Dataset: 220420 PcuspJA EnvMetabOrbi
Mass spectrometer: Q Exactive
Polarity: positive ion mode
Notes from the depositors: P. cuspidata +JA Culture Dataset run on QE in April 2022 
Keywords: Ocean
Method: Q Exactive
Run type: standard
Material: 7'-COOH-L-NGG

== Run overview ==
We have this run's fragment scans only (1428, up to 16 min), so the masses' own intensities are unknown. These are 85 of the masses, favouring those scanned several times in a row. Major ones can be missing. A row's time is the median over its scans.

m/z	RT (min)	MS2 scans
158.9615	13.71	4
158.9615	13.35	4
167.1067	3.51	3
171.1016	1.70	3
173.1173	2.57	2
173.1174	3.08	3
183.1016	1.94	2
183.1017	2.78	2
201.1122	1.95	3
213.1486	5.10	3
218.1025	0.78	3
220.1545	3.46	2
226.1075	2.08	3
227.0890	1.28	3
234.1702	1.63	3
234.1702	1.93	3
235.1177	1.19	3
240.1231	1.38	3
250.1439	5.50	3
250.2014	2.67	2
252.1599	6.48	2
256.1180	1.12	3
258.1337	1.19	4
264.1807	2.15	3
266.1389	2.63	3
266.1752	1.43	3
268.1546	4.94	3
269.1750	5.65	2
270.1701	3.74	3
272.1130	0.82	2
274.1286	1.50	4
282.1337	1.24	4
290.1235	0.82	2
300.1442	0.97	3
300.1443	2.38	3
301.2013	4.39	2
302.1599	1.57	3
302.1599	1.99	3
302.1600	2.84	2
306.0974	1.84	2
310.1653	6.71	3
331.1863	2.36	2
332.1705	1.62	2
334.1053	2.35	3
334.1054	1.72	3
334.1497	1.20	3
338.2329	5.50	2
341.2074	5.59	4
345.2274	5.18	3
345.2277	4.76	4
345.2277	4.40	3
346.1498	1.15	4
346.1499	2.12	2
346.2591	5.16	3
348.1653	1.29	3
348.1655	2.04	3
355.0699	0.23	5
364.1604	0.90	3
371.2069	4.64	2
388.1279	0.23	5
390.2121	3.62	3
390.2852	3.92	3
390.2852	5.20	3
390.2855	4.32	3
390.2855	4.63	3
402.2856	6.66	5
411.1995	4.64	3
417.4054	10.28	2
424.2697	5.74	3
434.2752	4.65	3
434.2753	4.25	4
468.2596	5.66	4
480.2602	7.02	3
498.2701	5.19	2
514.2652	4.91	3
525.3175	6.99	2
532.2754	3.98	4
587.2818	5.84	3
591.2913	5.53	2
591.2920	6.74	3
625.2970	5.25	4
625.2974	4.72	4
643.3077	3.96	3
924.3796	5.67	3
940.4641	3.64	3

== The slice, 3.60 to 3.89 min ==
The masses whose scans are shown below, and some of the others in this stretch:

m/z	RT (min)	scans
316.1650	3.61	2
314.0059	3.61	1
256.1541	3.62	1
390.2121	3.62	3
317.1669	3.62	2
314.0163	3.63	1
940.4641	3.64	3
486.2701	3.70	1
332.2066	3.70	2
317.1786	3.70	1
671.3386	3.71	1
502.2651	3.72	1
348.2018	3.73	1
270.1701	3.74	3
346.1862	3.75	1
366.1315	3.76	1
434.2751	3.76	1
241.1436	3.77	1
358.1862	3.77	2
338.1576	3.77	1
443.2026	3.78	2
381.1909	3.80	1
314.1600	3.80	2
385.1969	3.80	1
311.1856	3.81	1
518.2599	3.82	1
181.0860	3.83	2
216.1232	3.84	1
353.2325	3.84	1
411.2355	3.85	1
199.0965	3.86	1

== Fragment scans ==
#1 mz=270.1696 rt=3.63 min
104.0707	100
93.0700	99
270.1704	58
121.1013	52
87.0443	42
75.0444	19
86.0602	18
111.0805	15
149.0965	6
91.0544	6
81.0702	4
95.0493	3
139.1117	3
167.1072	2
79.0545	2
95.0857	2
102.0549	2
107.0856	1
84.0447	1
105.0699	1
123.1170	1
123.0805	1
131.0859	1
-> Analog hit: a known compound | CC(=CCNC(CCC(=O)O)C(=O)O)CCC=C(C)C(=O)O | [M+H]+ | delta -43.9898 | -CO2. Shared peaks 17, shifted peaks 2. Formula C14H23NO4, [M+H]+. Probably a carboxyl group missing; the site is not known. The link is tentative.
Annotated peaks: 75.0444 C3H7O2+ (C11H17NO2 lost) | 79.0545 C6H7+ (C8H17NO4 lost) | 81.0702 C6H9+ (C8H15NO4 lost) | 84.0447 C4H6NO+ (C10H18O3 lost) | 86.0602 C4H8NO+ (C10H16O3 lost) | 91.0544 C7H7+ (C7H17NO4 lost) | 93.0700 C7H9+ (C7H15NO4 lost) | 95.0493 C6H7O+ (C8H17NO3 lost) | 95.0857 C7H11+ (C7H13NO4 lost) | 102.0549 C4H8NO2+ (C10H16O2 lost) | 104.0707 C4H10NO2+ (C10H14O2 lost) | 105.0699 C8H9+ (C6H15NO4 lost) | 107.0856 C8H11+ (C6H13NO4 lost) | 111.0805 C7H11O+ (C7H13NO3 lost) | 123.0805 C8H11O+ (C6H13NO3 lost) | 123.1170 C9H15+ (C5H9NO4 lost) | 131.0859 C10H11+ | 139.1117 C9H15O+ (C5H9NO3 lost) | 149.0965 C10H13O+ (C4H11NO3 lost) | 167.1072 C10H15O2+ (C4H9NO2 lost) | 270.1704 C14H24NO4+ (precursor)

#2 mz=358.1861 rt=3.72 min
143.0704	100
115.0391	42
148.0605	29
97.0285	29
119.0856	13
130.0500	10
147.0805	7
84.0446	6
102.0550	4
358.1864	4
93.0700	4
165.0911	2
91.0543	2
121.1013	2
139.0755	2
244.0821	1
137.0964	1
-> Composition C17H28NO7+; not identified further. Estimated probability 0.91.
Annotated peaks: 97.0285 C5H5O2+ | 115.0391 C5H7O3+ | 119.0856 C9H11+ | 143.0704 C7H11O3+ | 147.0805 C10H11O+ | 358.1864 C17H28NO7+ (precursor)

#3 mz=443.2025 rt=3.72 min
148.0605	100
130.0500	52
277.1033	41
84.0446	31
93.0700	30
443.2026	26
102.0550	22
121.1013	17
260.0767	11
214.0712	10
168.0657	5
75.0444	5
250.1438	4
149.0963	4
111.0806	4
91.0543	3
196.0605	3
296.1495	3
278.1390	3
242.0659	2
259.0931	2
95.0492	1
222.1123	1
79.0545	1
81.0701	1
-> C20H31N2O9+; most likely C20H30N2O9 as [M+H]+. No structure assigned. Estimated probability 0.97. Class: Carboxylic acids and derivatives.
Annotated peaks: 75.0444 C3H7O2+ | 84.0446 C4H6NO+ | 93.0700 C7H9+ | 102.0550 C4H8NO2+ | 130.0500 C5H8NO3+ | 148.0605 C5H10NO4+ | 168.0657 C8H10NO3+ | 214.0712 C9H12NO5+ | 250.1438 C14H20NO3+ (C6H11NO6 lost) | 260.0767 C10H14NO7+ (C10H17NO2 lost) | 277.1033 C10H17N2O7+ (C10H14O2 lost) | 443.2026 C20H31N2O9+ (precursor)
Ranked candidates for C20H30N2O9 [M+H]+: CC(=CCNC(CCC(=O)NC(CCC(=O)O)C(=O)O)C(=O)O)CCC=C(C)C(=O)O (in silico) 0.17 | something else 0.83

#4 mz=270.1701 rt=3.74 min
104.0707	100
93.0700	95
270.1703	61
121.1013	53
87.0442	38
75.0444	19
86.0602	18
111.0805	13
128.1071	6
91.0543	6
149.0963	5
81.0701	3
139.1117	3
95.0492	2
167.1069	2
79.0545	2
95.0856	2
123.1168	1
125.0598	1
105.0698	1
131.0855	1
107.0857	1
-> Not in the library, but it fragments like a known compound (CC(=CCNC(CCC(=O)O)C(=O)O)CCC=C(C)C(=O)O) offset by -43.9898 = -CO2. (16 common, 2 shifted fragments) Formula C14H23NO4, [M+H]+. Likely change: a carboxyl group missing. The formula is firmer than the structure.
Annotated peaks: 75.0444 C3H7O2+ (C11H17NO2 lost) | 79.0545 C6H7+ (C8H17NO4 lost) | 81.0701 C6H9+ (C8H15NO4 lost) | 86.0602 C4H8NO+ (C10H16O3 lost) | 91.0543 C7H7+ (C7H17NO4 lost) | 93.0700 C7H9+ (C7H15NO4 lost) | 95.0492 C6H7O+ (C8H17NO3 lost) | 95.0856 C7H11+ (C7H13NO4 lost) | 104.0707 C4H10NO2+ (C10H14O2 lost) | 105.0698 C8H9+ (C6H15NO4 lost) | 107.0857 C8H11+ (C6H13NO4 lost) | 111.0805 C7H11O+ (C7H13NO3 lost) | 123.1168 C9H15+ (C5H9NO4 lost) | 125.0598 C7H9O2+ (C7H15NO2 lost) | 131.0855 C10H11+ | 139.1117 C9H15O+ (C5H9NO3 lost) | 149.0963 C10H13O+ (C4H11NO3 lost) | 167.1069 C10H15O2+ (C4H9NO2 lost) | 270.1703 C14H24NO4+ (precursor)

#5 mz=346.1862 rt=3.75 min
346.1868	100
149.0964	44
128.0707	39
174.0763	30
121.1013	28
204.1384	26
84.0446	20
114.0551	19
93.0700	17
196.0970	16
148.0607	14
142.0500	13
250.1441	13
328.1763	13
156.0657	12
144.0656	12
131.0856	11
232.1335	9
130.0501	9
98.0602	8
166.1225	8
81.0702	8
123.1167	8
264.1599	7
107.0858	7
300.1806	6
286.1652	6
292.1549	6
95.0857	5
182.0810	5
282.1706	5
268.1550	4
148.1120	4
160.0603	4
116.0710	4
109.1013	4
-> C16H28NO7+; most likely C16H27NO7 as [M+H]+. No structure assigned. Estimated probability 0.92.
Annotated peaks: 81.0702 C6H9+ | 84.0446 C4H6NO+ | 93.0700 C7H9+ | 95.0857 C7H11+ | 98.0602 C5H8NO+ | 107.0858 C8H11+ | 109.1013 C8H13+ | 114.0551 C5H8NO2+ | 116.0710 C5H10NO2+ | 123.1167 C9H15+ | 128.0707 C6H10NO2+ | 130.0501 C5H8NO3+ | 131.0856 C10H11+ | 142.0500 C6H8NO3+ | 144.0656 C6H10NO3+ | 148.0607 C5H10NO4+ (C11H18O3 lost) | 148.1120 C10H14N+ (C6H14O7 lost) | 149.0964 C10H13O+ (C6H15NO6 lost) | 156.0657 C7H10NO3+ (C9H18O4 lost) | 160.0603 C6H10NO4+ (C10H18O3 lost) | 166.1225 C10H16NO+ (C6H12O6 lost) | 174.0763 C7H12NO4+ (C9H16O3 lost) | 182.0810 C9H12NO3+ (C7H16O4 lost) | 196.0970 C10H14NO3+ (C6H14O4 lost) | 204.1384 C13H18NO+ | 232.1335 C14H18NO2+ | 250.1441 C14H20NO3+ | 264.1599 C15H22NO3+ | 268.1550 C14H22NO4+ (C2H6O3 lost) | 282.1706 C15H24NO4+ (CH2O2 + H2O lost) | 286.1652 C14H24NO5+ (C2H4O2 lost) | 292.1549 C16H22NO4+ (3 H2O lost) | 300.1806 C15H26NO5+ (CH2O2 lost) | 328.1763 C16H26NO6+ (H2O lost) | 346.1868 C16H28NO7+ (precursor)

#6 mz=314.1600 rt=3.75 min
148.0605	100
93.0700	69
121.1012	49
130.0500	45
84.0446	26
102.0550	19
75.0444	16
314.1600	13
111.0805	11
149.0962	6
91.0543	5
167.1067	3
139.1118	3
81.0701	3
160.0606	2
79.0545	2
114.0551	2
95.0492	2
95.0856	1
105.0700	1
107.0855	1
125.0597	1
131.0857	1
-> [M+H]+ of C15H23NO6; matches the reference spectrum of CC(=CCNC(CCC(=O)O)C(=O)O)CCC=C(C)C(=O)O.
Annotated peaks: 75.0444 C3H7O2+ | 79.0545 C6H7+ | 81.0701 C6H9+ | 84.0446 C4H6NO+ | 91.0543 C7H7+ | 93.0700 C7H9+ | 95.0492 C6H7O+ | 95.0856 C7H11+ | 102.0550 C4H8NO2+ | 105.0700 C8H9+ | 107.0855 C8H11+ | 111.0805 C7H11O+ | 125.0597 C7H9O2+ (C8H15NO4 lost) | 130.0500 C5H8NO3+ (C10H16O3 lost) | 131.0857 C10H11+ (C5H13NO6 lost) | 139.1118 C9H15O+ (C6H9NO5 lost) | 148.0605 C5H10NO4+ from *NC(CCC(=O)O)C(=O)O | 149.0962 C10H13O+ (C5H11NO5 lost) | 167.1067 C10H15O2+ from *CC=C(C)CCC=C(C)C(=O)O | 314.1600 C15H24NO6+ (precursor)

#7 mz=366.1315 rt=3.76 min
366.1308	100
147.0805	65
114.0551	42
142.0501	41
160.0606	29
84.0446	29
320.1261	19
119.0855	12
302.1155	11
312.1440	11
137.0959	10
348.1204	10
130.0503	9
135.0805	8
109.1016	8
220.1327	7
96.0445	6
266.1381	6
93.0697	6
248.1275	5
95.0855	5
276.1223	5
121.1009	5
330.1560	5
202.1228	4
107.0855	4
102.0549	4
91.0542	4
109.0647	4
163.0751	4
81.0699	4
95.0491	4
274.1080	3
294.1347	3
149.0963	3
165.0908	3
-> Mass differences fit H2O to 348.1204, CH2O2 to 320.1261, CH2O2 + H2O to 302.1155. Low-mass fragments fit 160.0606 C6H10NO4+, 142.0501 C6H8NO3+, 135.0805 C9H11O+, 130.0503 C5H8NO3+, 119.0855 C9H11+, 114.0551 C5H8NO2+, 109.1016 C8H13+, 109.0647 C7H9O+, 107.0855 C8H11+, 102.0549 C4H8NO2+, 96.0445 C5H6NO+, 95.0855 C7H11+, 95.0491 C6H7O+, 93.0697 C7H9+, 91.0542 C7H7+, 84.0446 C4H6NO+, 81.0699 C6H9+. Often a marker: 84.0446 (glutamate or glutamine fragment); isomers are possible. Formula candidates: C15H25ClNO7+ 0.18. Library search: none.

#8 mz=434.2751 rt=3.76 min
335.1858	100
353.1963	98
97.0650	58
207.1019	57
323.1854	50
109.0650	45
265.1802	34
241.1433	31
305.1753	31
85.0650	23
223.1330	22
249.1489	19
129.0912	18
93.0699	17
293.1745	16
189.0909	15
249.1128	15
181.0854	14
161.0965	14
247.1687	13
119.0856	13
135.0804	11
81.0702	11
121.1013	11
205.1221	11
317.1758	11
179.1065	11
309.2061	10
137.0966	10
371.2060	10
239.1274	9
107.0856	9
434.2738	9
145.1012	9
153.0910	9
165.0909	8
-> C21H40NO8+; most likely C21H36O8 as [M+NH4]+. No structure assigned. Estimated probability 0.94.
Annotated peaks: 81.0702 C6H9+ | 85.0650 C5H9O+ | 93.0699 C7H9+ | 97.0650 C6H9O+ | 107.0856 C8H11+ | 109.0650 C7H9O+ | 119.0856 C9H11+ | 129.0912 C7H13O2+ | 135.0804 C9H11O+ | 145.1012 C11H13+ | 153.0910 C9H13O2+ | 161.0965 C11H13O+ | 165.0909 C10H13O2+ | 179.1065 C11H15O2+ | 181.0854 C10H13O3+ | 189.0909 C12H13O2+ | 205.1221 C13H17O2+ | 207.1019 C12H15O3+ | 223.1330 C13H19O3+ | 241.1433 C13H21O4+ (C8H19NO4 lost) | 305.1753 C18H25O4+ | 309.2061 C18H29O4+ | 317.1758 C19H25O4+ | 323.1854 C18H27O5+ | 335.1858 C19H27O5+ | 353.1963 C19H29O6+ | 371.2060 C19H31O7+ | 434.2738 C21H40NO8+ (precursor)

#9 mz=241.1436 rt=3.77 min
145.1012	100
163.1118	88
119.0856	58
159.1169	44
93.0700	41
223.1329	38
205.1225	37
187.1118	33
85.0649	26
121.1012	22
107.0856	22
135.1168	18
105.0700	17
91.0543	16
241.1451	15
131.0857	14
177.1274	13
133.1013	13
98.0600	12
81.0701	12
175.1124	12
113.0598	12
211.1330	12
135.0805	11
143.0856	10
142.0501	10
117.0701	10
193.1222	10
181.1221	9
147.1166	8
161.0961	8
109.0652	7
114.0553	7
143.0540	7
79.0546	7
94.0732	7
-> Composition C13H21O4+; not identified further. Possibly formed in the source. Estimated probability 0.99.
Annotated peaks: 79.0546 C6H7+ (C7H14O4 lost) | 81.0701 C6H9+ (C7H12O4 lost) | 85.0649 C5H9O+ (C8H12O3 lost) | 91.0543 C7H7+ (C6H14O4 lost) | 93.0700 C7H9+ (C6H12O4 lost) | 105.0700 C8H9+ (C5H12O4 lost) | 107.0856 C8H11+ (C5H10O4 lost) | 109.0652 C7H9O+ (C6H12O3 lost) | 113.0598 C6H9O2+ (C7H12O2 lost) | 117.0701 C9H9+ | 119.0856 C9H11+ (C4H10O4 lost) | 131.0857 C10H11+ | 133.1013 C10H13+ (C3H8O4 lost) | 135.0805 C9H11O+ (C4H10O3 lost) | 135.1168 C10H15+ (C3H6O4 lost) | 143.0856 C11H11+ | 145.1012 C11H13+ | 147.1166 C11H15+ (C2H6O4 lost) | 159.1169 C12H15+ | 161.0961 C11H13O+ | 163.1118 C11H15O+ (C2H6O3 lost) | 175.1124 C12H15O+ | 177.1274 C12H17O+ (CH2O2 + H2O lost) | 181.1221 C11H17O2+ (C2H4O2 lost) | 187.1118 C13H15O+ (3 H2O lost) | 193.1222 C12H17O2+ (CH4O2 lost) | 205.1225 C13H17O2+ (2 H2O lost) | 211.1330 C12H19O3+ (CH2O lost) | 223.1329 C13H19O3+ (H2O lost) | 241.1451 C13H21O4+ (precursor)

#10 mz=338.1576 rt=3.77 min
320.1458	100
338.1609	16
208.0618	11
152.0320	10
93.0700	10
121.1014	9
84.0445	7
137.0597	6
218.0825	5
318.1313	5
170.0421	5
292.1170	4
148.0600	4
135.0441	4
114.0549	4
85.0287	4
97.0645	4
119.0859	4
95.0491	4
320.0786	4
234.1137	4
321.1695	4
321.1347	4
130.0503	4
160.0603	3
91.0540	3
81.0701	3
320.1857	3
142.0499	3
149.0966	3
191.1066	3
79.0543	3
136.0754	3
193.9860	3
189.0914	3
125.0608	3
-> Composition C15H25NNaO6+; not identified further. Another ion of the same compound would help confirm this.

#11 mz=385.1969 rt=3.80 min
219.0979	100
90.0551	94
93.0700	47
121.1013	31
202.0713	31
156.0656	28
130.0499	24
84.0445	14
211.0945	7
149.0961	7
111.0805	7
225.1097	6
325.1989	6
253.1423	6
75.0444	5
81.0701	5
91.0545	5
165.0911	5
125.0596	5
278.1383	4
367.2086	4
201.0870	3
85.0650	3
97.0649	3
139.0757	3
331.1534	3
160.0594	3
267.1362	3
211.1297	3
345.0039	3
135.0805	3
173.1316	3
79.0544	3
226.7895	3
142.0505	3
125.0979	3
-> Ion formula probably C18H29N2O7+. Estimated probability 0.81. Class: Carboxylic acids and derivatives.
Annotated peaks: 75.0444 C3H7O2+ | 81.0701 C6H9+ | 84.0445 C4H6NO+ | 90.0551 C3H8NO2+ | 91.0545 C7H7+ | 93.0700 C7H9+ | 111.0805 C7H11O+ | 125.0596 C7H9O2+ | 130.0499 C5H8NO3+ | 149.0961 C10H13O+ | 156.0656 C7H10NO3+ | 165.0911 C10H13O2+ | 202.0713 C8H12NO5+ (C10H17NO2 lost) | 219.0979 C8H15N2O5+ (C10H14O2 lost) | 278.1383 C15H20NO4+ (C3H9NO3 lost)

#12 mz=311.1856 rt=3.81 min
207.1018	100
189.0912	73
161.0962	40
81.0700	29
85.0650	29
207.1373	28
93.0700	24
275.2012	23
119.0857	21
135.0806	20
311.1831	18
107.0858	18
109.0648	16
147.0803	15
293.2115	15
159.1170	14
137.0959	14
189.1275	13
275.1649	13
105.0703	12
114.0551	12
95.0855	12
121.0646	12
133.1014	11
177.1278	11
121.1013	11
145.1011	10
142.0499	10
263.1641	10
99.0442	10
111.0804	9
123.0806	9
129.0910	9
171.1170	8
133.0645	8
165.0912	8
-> C17H27O5+; most likely C17H26O5 as [M+H]+. No structure assigned. Estimated probability 0.79.
Annotated peaks: 81.0700 C6H9+ | 85.0650 C5H9O+ | 93.0700 C7H9+ | 95.0855 C7H11+ | 99.0442 C5H7O2+ | 105.0703 C8H9+ | 107.0858 C8H11+ | 109.0648 C7H9O+ | 111.0804 C7H11O+ | 119.0857 C9H11+ (C8H16O5 lost) | 121.0646 C8H9O+ (C9H18O4 lost) | 123.0806 C8H11O+ (C9H16O4 lost) | 129.0910 C7H13O2+ (C10H14O3 lost) | 133.0645 C9H9O+ (C8H18O4 lost) | 133.1014 C10H13+ (C7H14O5 lost) | 135.0806 C9H11O+ (C8H16O4 lost) | 145.1011 C11H13+ (C6H14O5 lost) | 147.0803 C10H11O+ (C7H16O4 lost) | 159.1170 C12H15+ (C5H12O5 lost) | 161.0962 C11H13O+ (C6H14O4 lost) | 165.0912 C10H13O2+ (C7H14O3 lost) | 171.1170 C13H15+ | 177.1278 C12H17O+ (C5H10O4 lost) | 189.1275 C13H17O+ (C4H10O4 lost) | 207.1018 C12H15O3+ (C5H12O2 lost) | 207.1373 C13H19O2+ (C4H8O3 lost) | 263.1641 C16H23O3+ (CH4O2 lost) | 275.1649 C17H23O3+ (2 H2O lost) | 311.1831 C17H27O5+ (precursor)

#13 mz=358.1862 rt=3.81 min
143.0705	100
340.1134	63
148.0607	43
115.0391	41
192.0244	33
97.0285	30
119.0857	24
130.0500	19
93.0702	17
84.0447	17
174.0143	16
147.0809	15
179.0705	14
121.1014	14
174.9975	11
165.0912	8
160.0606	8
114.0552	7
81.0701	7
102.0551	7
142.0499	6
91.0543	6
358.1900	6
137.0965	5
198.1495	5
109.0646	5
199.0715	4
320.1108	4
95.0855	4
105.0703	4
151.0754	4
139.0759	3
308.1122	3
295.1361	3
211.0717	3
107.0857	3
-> Composition C17H28NO7+; not identified further. Estimated probability 0.91.
Annotated peaks: 81.0701 C6H9+ | 91.0543 C7H7+ | 93.0702 C7H9+ | 95.0855 C7H11+ | 97.0285 C5H5O2+ | 109.0646 C7H9O+ | 115.0391 C5H7O3+ | 119.0857 C9H11+ | 143.0705 C7H11O3+ | 147.0809 C10H11O+ | 160.0606 C6H10NO4+ (C11H18O3 lost) | 165.0912 C10H13O2+ (C7H15NO5 lost) | 179.0705 C10H11O3+ (C7H17NO4 lost) | 198.1495 C11H20NO2+ (C6H8O5 lost) | 358.1900 C17H28NO7+ (precursor)

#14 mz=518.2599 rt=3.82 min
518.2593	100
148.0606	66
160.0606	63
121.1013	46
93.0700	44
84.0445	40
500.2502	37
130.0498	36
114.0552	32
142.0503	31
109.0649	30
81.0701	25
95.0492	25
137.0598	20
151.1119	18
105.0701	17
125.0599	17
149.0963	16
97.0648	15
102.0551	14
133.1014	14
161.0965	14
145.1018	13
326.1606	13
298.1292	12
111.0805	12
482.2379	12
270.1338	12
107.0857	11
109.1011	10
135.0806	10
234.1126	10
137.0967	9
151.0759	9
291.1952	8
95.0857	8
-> Ion formula probably C24H40NO11+. Estimated probability 0.86.
Annotated peaks: 81.0701 C6H9+ | 84.0445 C4H6NO+ | 93.0700 C7H9+ | 95.0492 C6H7O+ | 95.0857 C7H11+ | 97.0648 C6H9O+ | 102.0551 C4H8NO2+ | 105.0701 C8H9+ | 107.0857 C8H11+ | 109.0649 C7H9O+ | 109.1011 C8H13+ | 111.0805 C7H11O+ | 114.0552 C5H8NO2+ | 125.0599 C7H9O2+ | 130.0498 C5H8NO3+ | 133.1014 C10H13+ | 135.0806 C9H11O+ | 137.0598 C8H9O2+ | 142.0503 C6H8NO3+ | 145.1018 C11H13+ | 148.0606 C5H10NO4+ | 149.0963 C10H13O+ | 151.0759 C9H11O2+ | 151.1119 C10H15O+ | 160.0606 C6H10NO4+ | 161.0965 C11H13O+ | 234.1126 C13H16NO3+ | 270.1338 C13H20NO5+ | 291.1952 C18H27O3+ | 298.1292 C14H20NO6+ | 326.1606 C16H24NO6+ (C8H16O5 lost) | 482.2379 C24H36NO9+ (2 H2O lost) | 500.2502 C24H38NO10+ (H2O lost) | 518.2593 C24H40NO11+ (precursor)

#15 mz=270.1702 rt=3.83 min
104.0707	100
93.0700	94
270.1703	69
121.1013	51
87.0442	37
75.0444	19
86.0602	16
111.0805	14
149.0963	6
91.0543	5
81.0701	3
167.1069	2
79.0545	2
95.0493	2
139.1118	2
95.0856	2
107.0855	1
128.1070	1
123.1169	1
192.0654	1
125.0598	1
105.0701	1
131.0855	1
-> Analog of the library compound (CC(=CCNC(CCC(=O)O)C(=O)O)CCC=C(C)C(=O)O); mass difference -43.9898, -CO2. 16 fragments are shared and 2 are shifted. So [M+H]+ of C14H23NO4. Reads as a carboxyl group missing. The formula is firmer than the structure.
Annotated peaks: 75.0444 C3H7O2+ (C11H17NO2 lost) | 79.0545 C6H7+ (C8H17NO4 lost) | 81.0701 C6H9+ (C8H15NO4 lost) | 86.0602 C4H8NO+ (C10H16O3 lost) | 91.0543 C7H7+ (C7H17NO4 lost) | 93.0700 C7H9+ (C7H15NO4 lost) | 95.0493 C6H7O+ (C8H17NO3 lost) | 95.0856 C7H11+ (C7H13NO4 lost) | 104.0707 C4H10NO2+ (C10H14O2 lost) | 105.0701 C8H9+ (C6H15NO4 lost) | 107.0855 C8H11+ (C6H13NO4 lost) | 111.0805 C7H11O+ (C7H13NO3 lost) | 123.1169 C9H15+ (C5H9NO4 lost) | 125.0598 C7H9O2+ (C7H15NO2 lost) | 131.0855 C10H11+ | 139.1118 C9H15O+ (C5H9NO3 lost) | 149.0963 C10H13O+ (C4H11NO3 lost) | 167.1069 C10H15O2+ (C4H9NO2 lost) | 270.1703 C14H24NO4+ (precursor)

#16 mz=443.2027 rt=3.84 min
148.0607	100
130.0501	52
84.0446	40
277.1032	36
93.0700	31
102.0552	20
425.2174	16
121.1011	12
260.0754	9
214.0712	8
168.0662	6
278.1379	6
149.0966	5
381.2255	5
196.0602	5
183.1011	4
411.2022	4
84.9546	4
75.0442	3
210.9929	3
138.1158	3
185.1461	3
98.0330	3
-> C20H31N2O9+; most likely C20H30N2O9 as [M+H]+. No structure assigned. Estimated probability 0.96. Class: Carboxylic acids and derivatives.
Annotated peaks: 84.0446 C4H6NO+ | 93.0700 C7H9+ | 102.0552 C4H8NO2+ | 130.0501 C5H8NO3+ | 148.0607 C5H10NO4+ | 149.0966 C10H13O+ | 168.0662 C8H10NO3+ | 183.1011 C10H15O3+ | 196.0602 C9H10NO4+ | 214.0712 C9H12NO5+ | 277.1032 C10H17N2O7+ (C10H14O2 lost)
Ranked candidates for C20H30N2O9 [M+H]+: CC(=CCNC(CCC(=O)NC(CCC(=O)O)C(=O)O)C(=O)O)CCC=C(C)C(=O)O (in silico) 0.17 | something else 0.83

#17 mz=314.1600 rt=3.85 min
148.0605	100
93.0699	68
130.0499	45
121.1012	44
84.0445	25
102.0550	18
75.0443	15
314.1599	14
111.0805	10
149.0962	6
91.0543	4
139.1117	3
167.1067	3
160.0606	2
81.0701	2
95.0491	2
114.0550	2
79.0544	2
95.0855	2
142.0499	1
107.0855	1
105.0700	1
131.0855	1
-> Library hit: CC(=CCNC(CCC(=O)O)C(=O)O)CCC=C(C)C(=O)O; C15H23NO6; [M+H]+.
Annotated peaks: 75.0443 C3H7O2+ | 79.0544 C6H7+ | 81.0701 C6H9+ | 84.0445 C4H6NO+ | 91.0543 C7H7+ | 93.0699 C7H9+ | 95.0491 C6H7O+ | 95.0855 C7H11+ | 102.0550 C4H8NO2+ | 105.0700 C8H9+ | 107.0855 C8H11+ | 111.0805 C7H11O+ | 130.0499 C5H8NO3+ (C10H16O3 lost) | 131.0855 C10H11+ (C5H13NO6 lost) | 139.1117 C9H15O+ (C6H9NO5 lost) | 148.0605 C5H10NO4+ from *NC(CCC(=O)O)C(=O)O | 149.0962 C10H13O+ (C5H11NO5 lost) | 167.1067 C10H15O2+ from *CC=C(C)CCC=C(C)C(=O)O | 314.1599 C15H24NO6+ (precursor)

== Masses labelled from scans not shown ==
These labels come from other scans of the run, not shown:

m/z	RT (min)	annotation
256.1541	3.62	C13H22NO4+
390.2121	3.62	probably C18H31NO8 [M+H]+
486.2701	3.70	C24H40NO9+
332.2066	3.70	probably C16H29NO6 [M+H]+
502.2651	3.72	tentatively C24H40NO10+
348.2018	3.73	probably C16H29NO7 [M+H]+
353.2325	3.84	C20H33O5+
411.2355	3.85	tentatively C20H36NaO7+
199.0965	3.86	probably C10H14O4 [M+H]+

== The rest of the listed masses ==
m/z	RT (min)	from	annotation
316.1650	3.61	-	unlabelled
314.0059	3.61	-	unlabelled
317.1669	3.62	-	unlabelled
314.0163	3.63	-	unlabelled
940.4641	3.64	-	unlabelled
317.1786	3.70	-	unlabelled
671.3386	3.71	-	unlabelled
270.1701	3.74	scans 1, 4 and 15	probably C14H23NO4 [M+H]+
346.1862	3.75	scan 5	probably C16H27NO7 [M+H]+
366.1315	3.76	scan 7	unlabelled
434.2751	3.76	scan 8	probably C21H36O8 [M+NH4]+
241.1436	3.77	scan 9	C13H21O4+
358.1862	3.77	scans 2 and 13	C17H28NO7+
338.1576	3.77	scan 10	probably C15H25NNaO6+
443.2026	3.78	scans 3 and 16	probably C20H30N2O9 [M+H]+
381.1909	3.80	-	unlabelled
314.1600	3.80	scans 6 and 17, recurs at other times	putatively CC(=CCNC(CCC(=O)O)C(=O)O)CCC=C(C)C(=O)O, C15H23NO6 [M+H]+ (perhaps background, or a peak's tail)
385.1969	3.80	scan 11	tentatively C18H29N2O7+
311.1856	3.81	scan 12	probably C17H26O5 [M+H]+
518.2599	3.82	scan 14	tentatively C24H40NO11+
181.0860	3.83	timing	probably [M+H-H2O]+ of the molecule that gives 199.0965 (C10H14O4)
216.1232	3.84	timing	probably [M+NH4]+ of the molecule that gives 199.0965 (C10H14O4)

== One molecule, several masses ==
- At 3.86 min, 3 masses probably come from one molecule, C10H14O4: 199.0965 [M+H]+, 216.1232 [M+NH4]+ and 181.0860 [M+H-H2O]+.